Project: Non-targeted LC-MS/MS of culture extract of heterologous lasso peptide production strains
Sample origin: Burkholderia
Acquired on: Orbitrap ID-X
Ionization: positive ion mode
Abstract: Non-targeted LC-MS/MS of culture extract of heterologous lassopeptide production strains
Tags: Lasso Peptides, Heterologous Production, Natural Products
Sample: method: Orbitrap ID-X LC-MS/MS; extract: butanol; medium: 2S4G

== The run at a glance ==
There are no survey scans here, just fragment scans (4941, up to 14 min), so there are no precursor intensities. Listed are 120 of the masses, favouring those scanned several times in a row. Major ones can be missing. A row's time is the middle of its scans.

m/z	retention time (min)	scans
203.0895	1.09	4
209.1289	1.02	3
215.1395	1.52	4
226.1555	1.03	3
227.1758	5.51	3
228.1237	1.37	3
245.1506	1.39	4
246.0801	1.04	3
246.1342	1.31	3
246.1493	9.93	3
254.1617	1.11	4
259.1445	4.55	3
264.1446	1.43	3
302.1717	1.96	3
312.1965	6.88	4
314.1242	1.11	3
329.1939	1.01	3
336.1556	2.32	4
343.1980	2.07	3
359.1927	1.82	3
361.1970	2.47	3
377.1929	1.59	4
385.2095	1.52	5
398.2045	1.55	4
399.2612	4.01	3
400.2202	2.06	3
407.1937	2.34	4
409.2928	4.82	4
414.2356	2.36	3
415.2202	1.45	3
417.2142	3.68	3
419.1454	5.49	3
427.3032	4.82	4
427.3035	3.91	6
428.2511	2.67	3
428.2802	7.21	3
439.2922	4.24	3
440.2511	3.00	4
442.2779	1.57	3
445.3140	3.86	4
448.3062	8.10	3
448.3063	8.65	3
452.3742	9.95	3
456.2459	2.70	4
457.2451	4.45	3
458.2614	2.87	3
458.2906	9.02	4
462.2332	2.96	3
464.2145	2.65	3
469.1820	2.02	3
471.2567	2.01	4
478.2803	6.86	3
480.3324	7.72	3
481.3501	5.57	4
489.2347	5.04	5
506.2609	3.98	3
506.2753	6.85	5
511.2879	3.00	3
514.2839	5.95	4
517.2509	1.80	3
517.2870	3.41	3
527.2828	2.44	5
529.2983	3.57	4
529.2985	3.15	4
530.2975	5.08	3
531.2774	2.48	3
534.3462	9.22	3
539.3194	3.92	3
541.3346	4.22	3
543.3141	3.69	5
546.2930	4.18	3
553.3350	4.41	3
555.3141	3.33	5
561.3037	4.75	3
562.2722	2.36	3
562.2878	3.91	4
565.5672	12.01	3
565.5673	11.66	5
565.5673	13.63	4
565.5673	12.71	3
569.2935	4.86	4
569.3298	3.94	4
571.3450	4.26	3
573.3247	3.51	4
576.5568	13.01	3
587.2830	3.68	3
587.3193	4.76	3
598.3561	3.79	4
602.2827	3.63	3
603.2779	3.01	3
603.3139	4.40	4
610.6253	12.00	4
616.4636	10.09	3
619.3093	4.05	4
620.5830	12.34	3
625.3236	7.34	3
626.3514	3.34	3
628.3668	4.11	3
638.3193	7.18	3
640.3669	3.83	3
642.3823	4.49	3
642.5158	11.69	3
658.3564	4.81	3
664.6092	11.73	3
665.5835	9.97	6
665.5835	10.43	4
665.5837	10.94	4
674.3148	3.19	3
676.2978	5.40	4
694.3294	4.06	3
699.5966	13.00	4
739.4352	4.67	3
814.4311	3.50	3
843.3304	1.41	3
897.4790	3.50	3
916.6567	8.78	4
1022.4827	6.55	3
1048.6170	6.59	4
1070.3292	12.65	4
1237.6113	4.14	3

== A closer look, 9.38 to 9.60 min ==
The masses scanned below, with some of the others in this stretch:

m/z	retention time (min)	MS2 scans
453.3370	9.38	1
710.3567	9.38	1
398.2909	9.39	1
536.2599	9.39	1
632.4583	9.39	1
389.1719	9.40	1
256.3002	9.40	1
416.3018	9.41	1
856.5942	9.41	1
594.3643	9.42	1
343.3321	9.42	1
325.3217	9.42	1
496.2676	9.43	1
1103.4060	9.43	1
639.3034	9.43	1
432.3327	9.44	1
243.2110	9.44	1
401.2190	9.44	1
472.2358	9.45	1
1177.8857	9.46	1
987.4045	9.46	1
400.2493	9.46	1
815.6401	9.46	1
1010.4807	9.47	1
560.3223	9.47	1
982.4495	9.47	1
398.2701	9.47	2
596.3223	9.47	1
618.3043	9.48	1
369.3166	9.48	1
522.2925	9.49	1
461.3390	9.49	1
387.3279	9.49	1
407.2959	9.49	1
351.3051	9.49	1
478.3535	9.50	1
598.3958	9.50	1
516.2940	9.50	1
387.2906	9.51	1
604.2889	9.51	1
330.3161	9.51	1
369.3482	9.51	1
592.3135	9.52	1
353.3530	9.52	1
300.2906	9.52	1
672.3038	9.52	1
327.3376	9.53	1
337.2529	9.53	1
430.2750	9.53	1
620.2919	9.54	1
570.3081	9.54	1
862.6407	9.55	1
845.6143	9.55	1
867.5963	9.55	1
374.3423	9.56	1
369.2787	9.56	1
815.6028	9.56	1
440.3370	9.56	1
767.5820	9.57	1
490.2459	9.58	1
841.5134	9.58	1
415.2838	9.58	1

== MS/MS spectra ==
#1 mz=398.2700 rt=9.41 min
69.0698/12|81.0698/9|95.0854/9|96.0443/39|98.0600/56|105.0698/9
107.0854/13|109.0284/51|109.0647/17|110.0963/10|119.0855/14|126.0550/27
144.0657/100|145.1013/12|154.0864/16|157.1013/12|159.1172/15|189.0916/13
Best ion formula, uncertain: C25H36NO3+. This ion alone may not settle the call.
Annotated peaks: 189.0916 = C12H13O2+; 159.1172 = C12H15+; 157.1013 = C12H13+; 154.0864 = C8H12NO2+; 145.1013 = C11H13+; 144.0657 = C6H10NO3+; 126.0550 = C6H8NO2+; 119.0855 = C9H11+; 110.0963 = C7H12N+; 109.0647 = C7H9O+; 109.0284 = C6H5O2+; 107.0854 = C8H11+; 105.0698 = C8H9+; 98.0600 = C5H8NO+; 96.0443 = C5H6NO+; 95.0854 = C7H11+; 81.0698 = C6H9+; 69.0698 = C5H9+

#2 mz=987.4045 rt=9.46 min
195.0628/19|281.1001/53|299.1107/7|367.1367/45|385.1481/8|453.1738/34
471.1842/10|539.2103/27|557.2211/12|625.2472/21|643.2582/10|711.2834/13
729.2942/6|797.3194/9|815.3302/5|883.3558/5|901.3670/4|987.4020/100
Ion C44H68NaO23+, likely [M+Na]+ of C44H68O23; structure open. Class: Carboxylic acids and derivatives.
Chance of each structure for C44H68O23 [M+Na]+: CC(O)CC(=O)OC(C)CC(=O)OC(C)CC(=O)OC(C)CC(=O)OC(C)CC(=O)OC(C)CC(=O)OC(C)CC(=O)OC(C)CC(=O)OC(C)CC(=O)OC(C)CC(=O)OC(C)CC(=O)O (in silico), p=0.20; other, p=0.80
Annotated peaks: 987.4020 = precursor; 901.3670 = C40H62NaO21+ (C4H6O2 lost); 883.3558 = C40H60NaO20+ (C4H8O3 lost); 815.3302 = C36H56NaO19+ (C8H12O4 lost); 797.3194 = C36H54NaO18+ (C8H14O5 lost); 711.2834 = C32H48NaO16+; 557.2211 = C24H38NaO13+; 471.1842 = C20H32NaO11+; 453.1738 = C20H30NaO10+; 385.1481 = C16H26NaO9+; 367.1367 = C16H24NaO8+; 299.1107 = C12H20NaO7+; 281.1001 = C12H18NaO6+; 195.0628 = C8H12NaO4+

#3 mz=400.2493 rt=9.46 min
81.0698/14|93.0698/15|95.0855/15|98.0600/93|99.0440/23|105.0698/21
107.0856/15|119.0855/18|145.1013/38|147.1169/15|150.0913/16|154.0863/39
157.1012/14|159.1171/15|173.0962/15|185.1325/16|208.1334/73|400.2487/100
The ion is C24H34NO4+.
Chance of each structure for C24H35NO5 [M+H-H2O]+: CC(C=CC1CC(C)=CC(=O)O1)=CCC1OC(C)C(NC(=O)C=CC(C)O)CC1C (in silico), p=0.13; CC(C=C=C1CC2(CCO1)CO2)=CCC1OC(C)C(NC(=O)C=CC(C)O)CC1C, p=0.07; other, p=0.80
Annotated peaks: 400.2487 = precursor; 208.1334 = C12H18NO2+ (C12H16O2 lost); 185.1325 = C14H17+; 173.0962 = C12H13O+; 159.1171 = C12H15+; 157.1012 = C12H13+; 154.0863 = C8H12NO2+; 150.0913 = C9H12NO+; 147.1169 = C11H15+; 145.1013 = C11H13+; 119.0855 = C9H11+; 107.0856 = C8H11+; 105.0698 = C8H9+; 99.0440 = C5H7O2+; 98.0600 = C5H8NO+; 95.0855 = C7H11+; 93.0698 = C7H9+; 81.0698 = C6H9+

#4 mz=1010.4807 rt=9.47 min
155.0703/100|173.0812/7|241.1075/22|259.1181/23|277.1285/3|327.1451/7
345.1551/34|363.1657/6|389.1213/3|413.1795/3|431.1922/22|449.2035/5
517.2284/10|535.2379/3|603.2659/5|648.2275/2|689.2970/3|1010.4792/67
Fragments with one fitting formula: 173.0812 C8H13O4+, 155.0703 C8H11O3+. No confident formula. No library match.

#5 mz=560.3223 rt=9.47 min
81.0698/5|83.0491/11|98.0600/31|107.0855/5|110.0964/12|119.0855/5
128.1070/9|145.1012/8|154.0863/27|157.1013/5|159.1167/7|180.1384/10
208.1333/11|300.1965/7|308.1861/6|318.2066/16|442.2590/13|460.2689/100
Best ion formula, uncertain: C31H46NO8+.
Annotated peaks: 460.2689 = C26H38NO6+ (C5H8O2 lost); 442.2590 = C26H36NO5+ (C5H10O3 lost); 318.2066 = C19H28NO3+; 308.1861 = C17H26NO4+; 300.1965 = C19H26NO2+; 208.1333 = C12H18NO2+; 180.1384 = C11H18NO+; 159.1167 = C12H15+; 157.1013 = C12H13+; 154.0863 = C8H12NO2+; 145.1012 = C11H13+; 128.1070 = C7H14NO+; 119.0855 = C9H11+; 110.0964 = C7H12N+; 107.0855 = C8H11+; 98.0600 = C5H8NO+; 83.0491 = C5H7O+; 81.0698 = C6H9+

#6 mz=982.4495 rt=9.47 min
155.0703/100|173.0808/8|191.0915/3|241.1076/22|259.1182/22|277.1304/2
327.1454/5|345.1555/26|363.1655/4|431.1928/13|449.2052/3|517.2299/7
Comes out with scan 2, and the two masses fit one molecule, C44H68O23, as [M+Na]+ there and [M+NH4]+ here. So this ion is probably C44H72NO23+.
Chance of each structure for C44H68O23 [M+NH4]+: CC(O)CC(=O)OC(C)CC(=O)OC(C)CC(=O)OC(C)CC(=O)OC(C)CC(=O)OC(C)CC(=O)OC(C)CC(=O)OC(C)CC(=O)OC(C)CC(=O)OC(C)CC(=O)OC(C)CC(=O)O (in silico), p=0.20; other, p=0.80
Annotated peaks: 517.2299 = C24H37O12+; 431.1928 = C20H31O10+; 345.1555 = C16H25O8+; 259.1182 = C12H19O6+; 241.1076 = C12H17O5+; 173.0808 = C8H13O4+; 155.0703 = C8H11O3+

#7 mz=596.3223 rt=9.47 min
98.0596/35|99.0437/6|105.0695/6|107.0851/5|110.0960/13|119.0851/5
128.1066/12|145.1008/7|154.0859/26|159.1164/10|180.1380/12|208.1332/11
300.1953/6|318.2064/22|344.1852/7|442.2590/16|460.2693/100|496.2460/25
Best ion formula, uncertain: C34H46NO8+.
Annotated peaks: 496.2460 = C29H36O7+•; 460.2693 = C26H38NO6+ (C8H8O2 lost); 442.2590 = C26H36NO5+ (C8H10O3 lost); 344.1852 = C20H26NO4+; 318.2064 = C19H28NO3+; 300.1953 = C19H26NO2+; 208.1332 = C12H18NO2+; 180.1380 = C11H18NO+; 159.1164 = C12H15+; 154.0859 = C8H12NO2+; 145.1008 = C11H13+; 128.1066 = C7H14NO+; 119.0851 = C9H11+; 110.0960 = C7H12N+; 107.0851 = C8H11+; 105.0695 = C8H9+; 99.0437 = C5H7O2+; 98.0596 = C5H8NO+

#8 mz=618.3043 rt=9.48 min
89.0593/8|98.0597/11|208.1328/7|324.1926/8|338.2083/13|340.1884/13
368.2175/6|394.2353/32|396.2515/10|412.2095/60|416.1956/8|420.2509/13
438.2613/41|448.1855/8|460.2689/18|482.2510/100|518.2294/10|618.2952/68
Fragments with one fitting formula: 98.0597 C5H8NO+, 89.0593 C4H9O2+. Ranked ion formulas (unconfirmed): C34H45NNaO8+ 0.12. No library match.

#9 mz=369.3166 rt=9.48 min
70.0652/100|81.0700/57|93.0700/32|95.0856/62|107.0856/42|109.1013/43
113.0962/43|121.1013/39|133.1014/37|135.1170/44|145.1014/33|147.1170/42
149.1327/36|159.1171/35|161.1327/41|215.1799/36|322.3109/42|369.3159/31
Fragments with one fitting formula: 161.1327 C12H17+, 159.1171 C12H15+, 149.1327 C11H17+, 147.1170 C11H15+, 145.1014 C11H13+, 135.1170 C10H15+, 133.1014 C10H13+, 121.1013 C9H13+, 113.0962 C7H13O+, 109.1013 C8H13+, 107.0856 C8H11+, 95.0856 C7H11+, 93.0700 C7H9+, 81.0700 C6H9+, 70.0652 C4H8N+. No confident formula. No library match.

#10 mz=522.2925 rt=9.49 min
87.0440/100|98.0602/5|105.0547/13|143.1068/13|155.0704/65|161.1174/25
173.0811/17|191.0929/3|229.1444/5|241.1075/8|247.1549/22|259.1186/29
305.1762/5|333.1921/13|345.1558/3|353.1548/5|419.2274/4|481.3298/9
Ranked ion formulas (unconfirmed): C24H44NO11+ 0.60. If right, neutral C24H40O11, [M+NH4]+. Under C24H44NO11+: peaks explained: 333.1921 C16H29O7+, 259.1186 C12H19O6+, 247.1549 C12H23O5+, 241.1075 C12H17O5+, 229.1444 C12H21O4+, 173.0811 C8H13O4+, 161.1174 C8H17O3+, 155.0704 C8H11O3+, 143.1068 C8H15O2+, 105.0547 C4H9O3+, 87.0440 C4H7O2+. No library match.

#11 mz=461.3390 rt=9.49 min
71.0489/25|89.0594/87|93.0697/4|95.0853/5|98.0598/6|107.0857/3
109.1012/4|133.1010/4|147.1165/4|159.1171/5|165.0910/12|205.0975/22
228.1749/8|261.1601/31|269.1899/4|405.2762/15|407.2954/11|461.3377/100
Neutral losses: C4H8 to 405.2762. Fragments with one fitting formula: 159.1171 C12H15+, 98.0598 C5H8NO+, 95.0853 C7H11+, 89.0594 C4H9O2+, 71.0489 C4H7O+. Ranked ion formulas (unconfirmed): C27H45N2O4+ 0.26. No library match.

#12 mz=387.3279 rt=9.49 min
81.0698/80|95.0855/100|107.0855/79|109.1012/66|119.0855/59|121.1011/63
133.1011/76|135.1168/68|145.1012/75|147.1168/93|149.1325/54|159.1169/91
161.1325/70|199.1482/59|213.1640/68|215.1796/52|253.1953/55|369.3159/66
The ion is C26H43O2+. Class: Steroids and steroid derivatives.
Annotated peaks: 369.3159 = C26H41O+ (H2O lost); 215.1796 = C16H23+ (C10H20O2 lost); 213.1640 = C16H21+ (C10H22O2 lost); 199.1482 = C15H19+ (C11H24O2 lost); 161.1325 = C12H17+; 159.1169 = C12H15+; 149.1325 = C11H17+; 147.1168 = C11H15+; 145.1012 = C11H13+; 135.1168 = C10H15+; 133.1011 = C10H13+; 121.1011 = C9H13+; 119.0855 = C9H11+; 109.1012 = C8H13+; 107.0855 = C8H11+; 95.0855 = C7H11+; 81.0698 = C6H9+

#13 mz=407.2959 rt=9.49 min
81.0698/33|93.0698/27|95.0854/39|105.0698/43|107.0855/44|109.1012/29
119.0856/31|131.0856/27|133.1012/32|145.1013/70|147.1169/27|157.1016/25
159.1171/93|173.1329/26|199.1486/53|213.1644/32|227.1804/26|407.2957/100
Fragments with one fitting formula: 173.1329 C13H17+, 159.1171 C12H15+, 157.1016 C12H13+, 147.1169 C11H15+, 145.1013 C11H13+, 133.1012 C10H13+, 131.0856 C10H11+, 119.0856 C9H11+, 109.1012 C8H13+, 107.0855 C8H11+, 105.0698 C8H9+, 95.0854 C7H11+, 93.0698 C7H9+, 81.0698 C6H9+. No confident formula. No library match.

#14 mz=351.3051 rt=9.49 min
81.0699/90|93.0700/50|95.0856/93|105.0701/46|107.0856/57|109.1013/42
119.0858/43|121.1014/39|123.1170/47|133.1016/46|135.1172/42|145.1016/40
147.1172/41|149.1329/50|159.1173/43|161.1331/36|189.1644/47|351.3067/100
Fragments with one fitting formula: 161.1331 C12H17+, 159.1173 C12H15+, 149.1329 C11H17+, 147.1172 C11H15+, 145.1016 C11H13+, 135.1172 C10H15+, 133.1016 C10H13+, 123.1170 C9H15+, 121.1014 C9H13+, 119.0858 C9H11+, 109.1013 C8H13+, 107.0856 C8H11+, 105.0701 C8H9+, 95.0856 C7H11+, 93.0700 C7H9+, 81.0699 C6H9+. No confident formula. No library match.

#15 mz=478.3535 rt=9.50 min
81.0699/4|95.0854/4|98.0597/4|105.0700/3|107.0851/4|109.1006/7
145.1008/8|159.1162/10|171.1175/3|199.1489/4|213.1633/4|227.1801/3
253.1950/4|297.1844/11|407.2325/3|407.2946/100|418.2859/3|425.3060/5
[M+NH4]+ of C28H44O5, probably C#CC(C)OC(=O)CCC(C)C1CCC2C3C(O)CC4CC(O)CCC4(C)C3CC(O)C12C. Class: Steroids and steroid derivatives.
Chance of each structure for C28H44O5 [M+NH4]+: C#CC(C)OC(=O)CCC(C)C1CCC2C3C(O)CC4CC(O)CCC4(C)C3CC(O)C12C, p=0.76; other, p=0.24
Annotated peaks: 425.3060 = C28H41O3+ (2 H2O + NH3 lost); 407.2946 = C28H39O2+; 253.1950 = C19H25+; 213.1633 = C16H21+; 199.1489 = C15H19+; 159.1162 = C12H15+; 145.1008 = C11H13+; 109.1006 = C8H13+; 81.0699 = C6H9+

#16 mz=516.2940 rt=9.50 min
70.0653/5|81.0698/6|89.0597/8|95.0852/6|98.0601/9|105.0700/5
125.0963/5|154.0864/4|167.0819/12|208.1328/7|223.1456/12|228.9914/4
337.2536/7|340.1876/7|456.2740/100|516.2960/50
Best ion formula, uncertain: C27H43NNaO7+.
Chance of each structure for C27H43NO7 [M+Na]+: COC1(C)CCOC(C=CC(C)=CCC2OC(C)C(NC(=O)C=CC(C)OC(C)=O)CC2C)C1O, p=0.24; CC(=O)OC(C)C=CC(=O)NC1CC(C)C(CC=C(C)C=CC2OC(C)(C)CC(O)C2O)OC1C, p=0.16; COCC1CCOC(C=CC(C)=CCC2OC(C)C(NC(=O)C=CC(C)OC(C)=O)CC2C)C1O, p=0.10; CC(=O)OC(C)C=CC(=O)NC1CC(C)C(CC=C(C)C=CC2OC(C)CC(CO)C2O)OC1C, p=0.09; other, p=0.41
Annotated peaks: 516.2960 = precursor; 340.1876 = C19H27NNaO3+ (C8H16O4 lost); 337.2536 = C24H33O+; 208.1328 = C12H18NO2+; 125.0963 = C8H13O+; 105.0700 = C8H9+; 98.0601 = C5H8NO+; 95.0852 = C7H11+; 81.0698 = C6H9+; 70.0653 = C4H8N+

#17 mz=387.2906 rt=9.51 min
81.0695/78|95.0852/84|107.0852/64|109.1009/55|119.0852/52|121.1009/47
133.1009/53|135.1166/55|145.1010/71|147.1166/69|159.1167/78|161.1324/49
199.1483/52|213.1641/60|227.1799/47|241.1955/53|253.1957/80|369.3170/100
The ion is C25H39O3+. Class: Steroids and steroid derivatives.
Annotated peaks: 253.1957 = C19H25+ (C6H14O3 lost); 241.1955 = C18H25+ (C7H14O3 lost); 227.1799 = C17H23+ (C8H16O3 lost); 213.1641 = C16H21+ (C9H18O3 lost); 199.1483 = C15H19+ (C10H20O3 lost); 161.1324 = C12H17+; 159.1167 = C12H15+; 147.1166 = C11H15+; 145.1010 = C11H13+; 135.1166 = C10H15+; 133.1009 = C10H13+; 121.1009 = C9H13+; 119.0852 = C9H11+; 109.1009 = C8H13+; 107.0852 = C8H11+; 95.0852 = C7H11+; 81.0695 = C6H9+

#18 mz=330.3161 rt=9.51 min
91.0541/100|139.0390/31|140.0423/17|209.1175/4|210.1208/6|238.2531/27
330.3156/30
Tentatively benzyl-dimethyl-tetradec-1-enylazanium, CCCCCCCCCCCCC=C[N+](C)(C)Cc1ccccc1 or a related isomer (C23H40N, [M]+).
Annotated peaks: 330.3156 = precursor; 238.2531 = C16H32N+ (C7H8 lost); 91.0541 = C7H7+

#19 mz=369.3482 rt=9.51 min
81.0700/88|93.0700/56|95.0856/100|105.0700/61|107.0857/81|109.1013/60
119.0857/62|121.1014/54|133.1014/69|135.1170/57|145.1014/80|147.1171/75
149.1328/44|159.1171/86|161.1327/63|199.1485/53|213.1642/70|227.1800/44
Ion C22H45N2O2+, likely [M+H]+ of C22H44N2O2; structure open. This scan alone may not settle the call.
Annotated peaks: 199.1485 = C15H19+; 161.1327 = C12H17+; 159.1171 = C12H15+; 149.1328 = C11H17+; 147.1171 = C11H15+; 145.1014 = C11H13+; 135.1170 = C10H15+; 133.1014 = C10H13+; 121.1014 = C9H13+; 119.0857 = C9H11+; 109.1013 = C8H13+; 107.0857 = C8H11+; 105.0700 = C8H9+; 95.0856 = C7H11+; 93.0700 = C7H9+; 81.0700 = C6H9+

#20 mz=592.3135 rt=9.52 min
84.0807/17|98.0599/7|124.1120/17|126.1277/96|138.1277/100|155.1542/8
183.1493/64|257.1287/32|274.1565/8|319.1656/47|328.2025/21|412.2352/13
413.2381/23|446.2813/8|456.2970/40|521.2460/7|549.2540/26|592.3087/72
Fragments with one fitting formula: 155.1542 C9H19N2+, 138.1277 C9H16N+, 126.1277 C8H16N+, 124.1120 C8H14N+, 98.0599 C5H8NO+, 84.0807 C5H10N+. No confident formula. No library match.

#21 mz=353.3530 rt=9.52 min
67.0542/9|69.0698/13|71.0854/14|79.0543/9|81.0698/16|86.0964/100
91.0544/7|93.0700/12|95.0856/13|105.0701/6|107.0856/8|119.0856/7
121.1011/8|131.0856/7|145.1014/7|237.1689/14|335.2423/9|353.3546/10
Best ion formula, uncertain: C22H45N2O+. This ion alone may not settle the call.
Annotated peaks: 353.3546 = precursor; 145.1014 = C11H13+; 131.0856 = C10H11+; 121.1011 = C9H13+; 119.0856 = C9H11+; 107.0856 = C8H11+; 105.0701 = C8H9+; 95.0856 = C7H11+; 93.0700 = C7H9+; 91.0544 = C7H7+; 86.0964 = C5H12N+; 81.0698 = C6H9+; 79.0543 = C6H7+; 71.0854 = C5H11+; 69.0698 = C5H9+; 67.0542 = C5H7+

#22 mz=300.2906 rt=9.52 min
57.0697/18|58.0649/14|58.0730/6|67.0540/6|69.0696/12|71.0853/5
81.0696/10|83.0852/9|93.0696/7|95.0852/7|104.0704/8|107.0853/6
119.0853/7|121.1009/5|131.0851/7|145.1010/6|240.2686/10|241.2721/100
Best ion formula, uncertain: C18H38NO2+. Some main peaks are unassigned, so the spectrum may be mixed.

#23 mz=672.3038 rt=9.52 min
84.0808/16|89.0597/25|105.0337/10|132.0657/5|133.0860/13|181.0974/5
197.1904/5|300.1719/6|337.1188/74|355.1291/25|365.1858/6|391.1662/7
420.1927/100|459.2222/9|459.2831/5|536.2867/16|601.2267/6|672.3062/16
Best ion formula, uncertain: C36H42N5O8+.
Annotated peaks: 672.3062 = precursor; 536.2867 = C29H38N5O5+ (C7H4O3 lost); 420.1927 = C24H26N3O4+; 391.1662 = C23H23N2O4+; 365.1858 = C22H25N2O3+; 355.1291 = C19H19N2O5+; 337.1188 = C19H17N2O4+; 197.1904 = C13H25O+; 181.0974 = C9H13N2O2+; 132.0657 = C5H10NO3+; 105.0337 = C7H5O+; 84.0808 = C5H10N+

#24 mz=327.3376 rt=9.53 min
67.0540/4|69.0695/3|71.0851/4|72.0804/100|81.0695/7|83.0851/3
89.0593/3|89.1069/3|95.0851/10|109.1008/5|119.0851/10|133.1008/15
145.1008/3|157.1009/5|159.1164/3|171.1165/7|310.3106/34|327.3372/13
Ion C20H43N2O+, likely [M+H]+ of C20H42N2O; structure open.
Chance of each structure for C20H42N2O [M+H]+: palmitoylputrescine, CCCCCCCCCCCCCCCC(=O)NCCCCN, p=0.13; other, p=0.87
Annotated peaks: 327.3372 = precursor; 310.3106 = C20H40NO+ (NH3 lost); 133.1008 = C10H13+; 119.0851 = C9H11+; 109.1008 = C8H13+; 95.0851 = C7H11+; 81.0695 = C6H9+; 72.0804 = C4H10N+; 71.0851 = C5H11+

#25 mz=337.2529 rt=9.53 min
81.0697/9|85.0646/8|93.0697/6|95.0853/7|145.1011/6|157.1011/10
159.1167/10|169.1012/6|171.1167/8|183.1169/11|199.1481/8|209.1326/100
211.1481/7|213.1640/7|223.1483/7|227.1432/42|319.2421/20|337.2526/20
Best ion formula, uncertain: C24H33O+.
Annotated peaks: 337.2526 = precursor; 319.2421 = C24H31+ (H2O lost); 227.1432 = C16H19O+ (C8H14 lost); 223.1483 = C17H19+ (C7H14O lost); 213.1640 = C16H21+ (C8H12O lost); 211.1481 = C16H19+ (C8H14O lost); 209.1326 = C16H17+ (C8H16O lost); 199.1481 = C15H19+ (C9H14O lost); 183.1169 = C14H15+ (C10H18O lost); 171.1167 = C13H15+ (C11H18O lost); 169.1012 = C13H13+ (C11H20O lost); 159.1167 = C12H15+ (C12H18O lost); 157.1011 = C12H13+ (C12H20O lost); 145.1011 = C11H13+ (C13H20O lost); 95.0853 = C7H11+; 93.0697 = C7H9+; 85.0646 = C5H9O+; 81.0697 = C6H9+

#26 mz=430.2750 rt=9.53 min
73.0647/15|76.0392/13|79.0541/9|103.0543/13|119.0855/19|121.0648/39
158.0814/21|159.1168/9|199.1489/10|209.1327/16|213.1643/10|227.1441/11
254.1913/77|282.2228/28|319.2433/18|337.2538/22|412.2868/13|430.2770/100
Ranked ion formulas (unconfirmed): C29H36NO2+ 0.67. Under C29H36NO2+: fragments: 337.2538 C24H33O+, 319.2433 C24H31+, 282.2228 C20H28N+, 254.1913 C18H24N+, 227.1441 C16H19O+, 213.1643 C16H21+, 209.1327 C16H17+, 199.1489 C15H19+, 159.1168 C12H15+, 121.0648 C8H9O+, 119.0855 C9H11+, 103.0543 C8H7+, 79.0541 C6H7+, 76.0392 C2H6NO2+, 73.0647 C4H9O+. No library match.

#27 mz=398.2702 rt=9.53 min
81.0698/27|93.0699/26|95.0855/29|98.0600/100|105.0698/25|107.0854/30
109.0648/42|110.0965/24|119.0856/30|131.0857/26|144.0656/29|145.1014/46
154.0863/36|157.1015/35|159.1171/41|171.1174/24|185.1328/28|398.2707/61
Best ion formula, uncertain: C25H36NO3+.
Annotated peaks: 398.2707 = precursor; 185.1328 = C14H17+; 171.1174 = C13H15+; 159.1171 = C12H15+; 157.1015 = C12H13+; 154.0863 = C8H12NO2+; 145.1014 = C11H13+; 144.0656 = C6H10NO3+; 131.0857 = C10H11+; 119.0856 = C9H11+; 110.0965 = C7H12N+; 109.0648 = C7H9O+; 107.0854 = C8H11+; 105.0698 = C8H9+; 98.0600 = C5H8NO+; 95.0855 = C7H11+; 93.0699 = C7H9+; 81.0698 = C6H9+

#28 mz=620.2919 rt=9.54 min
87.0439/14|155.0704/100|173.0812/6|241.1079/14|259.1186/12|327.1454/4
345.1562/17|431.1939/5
Ion C28H46NO14+, likely [M+NH4]+ of C28H42O14; structure open.
Chance of each structure for C28H42O14 [M+NH4]+: CC1CC(=O)OC(C)CC(=O)OC(C)CC(=O)OC(C)CC(=O)OC(C)CC(=O)OC(C)CC(=O)OC(C)CC(=O)O1, p=0.46; CCC1OC(=O)C(CC)OC(=O)C(CC)OC(=O)C(CC)OC(=O)C(CC)OC(=O)C(CC)OC(=O)C(CC)OC1=O, p=0.13; other, p=0.41
Annotated peaks: 259.1186 = C12H19O6+; 241.1079 = C12H17O5+; 173.0812 = C8H13O4+; 155.0704 = C8H11O3+; 87.0439 = C4H7O2+

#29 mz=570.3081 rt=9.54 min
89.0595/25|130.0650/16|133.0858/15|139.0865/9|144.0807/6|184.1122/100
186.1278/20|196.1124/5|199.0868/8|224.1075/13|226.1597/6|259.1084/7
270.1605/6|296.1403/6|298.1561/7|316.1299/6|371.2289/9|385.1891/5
Ion C33H40N5O4+, likely [M+H]+ of C33H39N5O4; structure open. Class: Carboxylic acids and derivatives.
Annotated peaks: 316.1299 = C16H18N3O4+; 298.1561 = C17H20N3O2+; 296.1403 = C17H18N3O2+; 270.1605 = C16H20N3O+; 259.1084 = C14H15N2O3+; 226.1597 = C16H20N+; 224.1075 = C15H14NO+; 199.0868 = C12H11N2O+; 196.1124 = C14H14N+; 186.1278 = C13H16N+; 184.1122 = C13H14N+; 144.0807 = C10H10N+; 139.0865 = C7H11N2O+; 130.0650 = C9H8N+

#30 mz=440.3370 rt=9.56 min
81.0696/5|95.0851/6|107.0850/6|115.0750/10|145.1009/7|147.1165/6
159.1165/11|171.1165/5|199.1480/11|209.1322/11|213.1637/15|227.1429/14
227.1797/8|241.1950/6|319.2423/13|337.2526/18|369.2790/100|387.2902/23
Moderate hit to Cholic Acid, Methyl Ester, C1(C(C)CCC(=O)OC)CCC2C3C(O)CC4CC(O)CCC4(C)C3CC(O)C12C; C25H42O5 as [M+NH4]+. The formula is firmer than the structure.
Annotated peaks: 387.2902 = C25H39O3+ (2 H2O + NH3 lost); 369.2790 = C25H37O2+; 337.2526 = C24H33O+; 241.1950 = C18H25+; 213.1637 = C16H21+; 209.1322 = C16H17+; 199.1480 = C15H19+; 159.1165 = C12H15+; 115.0750 = C6H11O2+

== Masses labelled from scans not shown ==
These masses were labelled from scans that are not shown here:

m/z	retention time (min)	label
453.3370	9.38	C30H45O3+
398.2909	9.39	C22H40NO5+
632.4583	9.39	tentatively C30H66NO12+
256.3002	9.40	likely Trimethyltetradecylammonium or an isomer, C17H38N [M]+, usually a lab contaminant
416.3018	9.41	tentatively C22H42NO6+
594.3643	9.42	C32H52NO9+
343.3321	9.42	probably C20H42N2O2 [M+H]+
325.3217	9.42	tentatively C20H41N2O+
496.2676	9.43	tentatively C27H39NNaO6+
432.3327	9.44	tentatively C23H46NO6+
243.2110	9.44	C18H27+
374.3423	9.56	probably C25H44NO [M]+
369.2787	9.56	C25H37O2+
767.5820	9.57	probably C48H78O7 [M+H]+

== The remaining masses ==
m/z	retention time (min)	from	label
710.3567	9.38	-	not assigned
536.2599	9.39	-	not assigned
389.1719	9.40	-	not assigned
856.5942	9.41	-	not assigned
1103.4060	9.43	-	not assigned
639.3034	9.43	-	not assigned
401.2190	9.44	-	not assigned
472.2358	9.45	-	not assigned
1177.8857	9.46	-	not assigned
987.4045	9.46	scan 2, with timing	probably [M+Na]+ of the molecule that gives 982.4495 (C44H68O23)
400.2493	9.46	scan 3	C24H34NO4+
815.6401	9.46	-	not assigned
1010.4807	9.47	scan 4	not assigned
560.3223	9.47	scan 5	tentatively C31H46NO8+
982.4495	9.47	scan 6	probably C44H68O23 [M+NH4]+
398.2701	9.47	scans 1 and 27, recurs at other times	tentatively C25H36NO3+ (perhaps background, or a peak's tail)
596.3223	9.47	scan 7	tentatively C34H46NO8+
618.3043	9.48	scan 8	not assigned
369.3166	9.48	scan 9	not assigned
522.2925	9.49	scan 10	not assigned
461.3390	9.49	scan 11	not assigned
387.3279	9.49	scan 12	C26H43O2+
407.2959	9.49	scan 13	not assigned
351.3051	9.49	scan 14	not assigned
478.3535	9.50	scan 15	likely C#CC(C)OC(=O)CCC(C)C1CCC2C3C(O)CC4CC(O)CCC4(C)C3CC(O)C12C, C28H44O5 [M+NH4]+
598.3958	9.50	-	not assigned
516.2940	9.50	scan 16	tentatively C27H43NNaO7+
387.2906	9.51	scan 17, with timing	probably [M+H-2H2O]+ of the molecule that gives 440.3370 (tentatively Cholic Acid, Methyl Ester or an isomer)
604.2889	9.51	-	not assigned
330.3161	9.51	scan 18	tentatively benzyl-dimethyl-tetradec-1-enylazanium or an isomer, C23H40N [M]+, usually a lab contaminant
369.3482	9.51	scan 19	probably C22H44N2O2 [M+H]+
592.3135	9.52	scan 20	not assigned
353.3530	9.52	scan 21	tentatively C22H45N2O+
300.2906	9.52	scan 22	tentatively C18H38NO2+ (the spectrum may be mixed)
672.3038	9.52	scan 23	tentatively C36H42N5O8+
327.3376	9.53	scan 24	probably C20H42N2O [M+H]+
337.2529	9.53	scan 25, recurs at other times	tentatively C24H33O+ (perhaps background, or a peak's tail)
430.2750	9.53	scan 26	not assigned
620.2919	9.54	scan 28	probably C28H42O14 [M+NH4]+
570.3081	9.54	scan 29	probably C33H39N5O4 [M+H]+
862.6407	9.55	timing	probably [2M+NH4]+ of the molecule that gives 440.3370 (tentatively Cholic Acid, Methyl Ester or an isomer)
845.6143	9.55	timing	probably [2M+H]+ of the molecule that gives 440.3370 (tentatively Cholic Acid, Methyl Ester or an isomer)
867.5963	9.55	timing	probably [2M+Na]+ of the molecule that gives 440.3370 (tentatively Cholic Acid, Methyl Ester or an isomer)
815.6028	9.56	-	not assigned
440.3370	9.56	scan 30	tentatively Cholic Acid, Methyl Ester or an isomer, C25H42O5 [M+NH4]+
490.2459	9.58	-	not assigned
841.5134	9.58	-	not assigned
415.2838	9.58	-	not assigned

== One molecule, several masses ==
- At 9.47 min, 2 masses probably come from one molecule, C44H68O23: 982.4495 [M+NH4]+ and 987.4045 [M+Na]+.
- At 9.56 min, 5 masses probably come from one molecule, tentatively Cholic Acid, Methyl Ester or an isomer (C25H42O5): 440.3370 [M+NH4]+, 387.2906 [M+H-2H2O]+, 845.6143 [2M+H]+, 867.5963 [2M+Na]+ and 862.6407 [2M+NH4]+.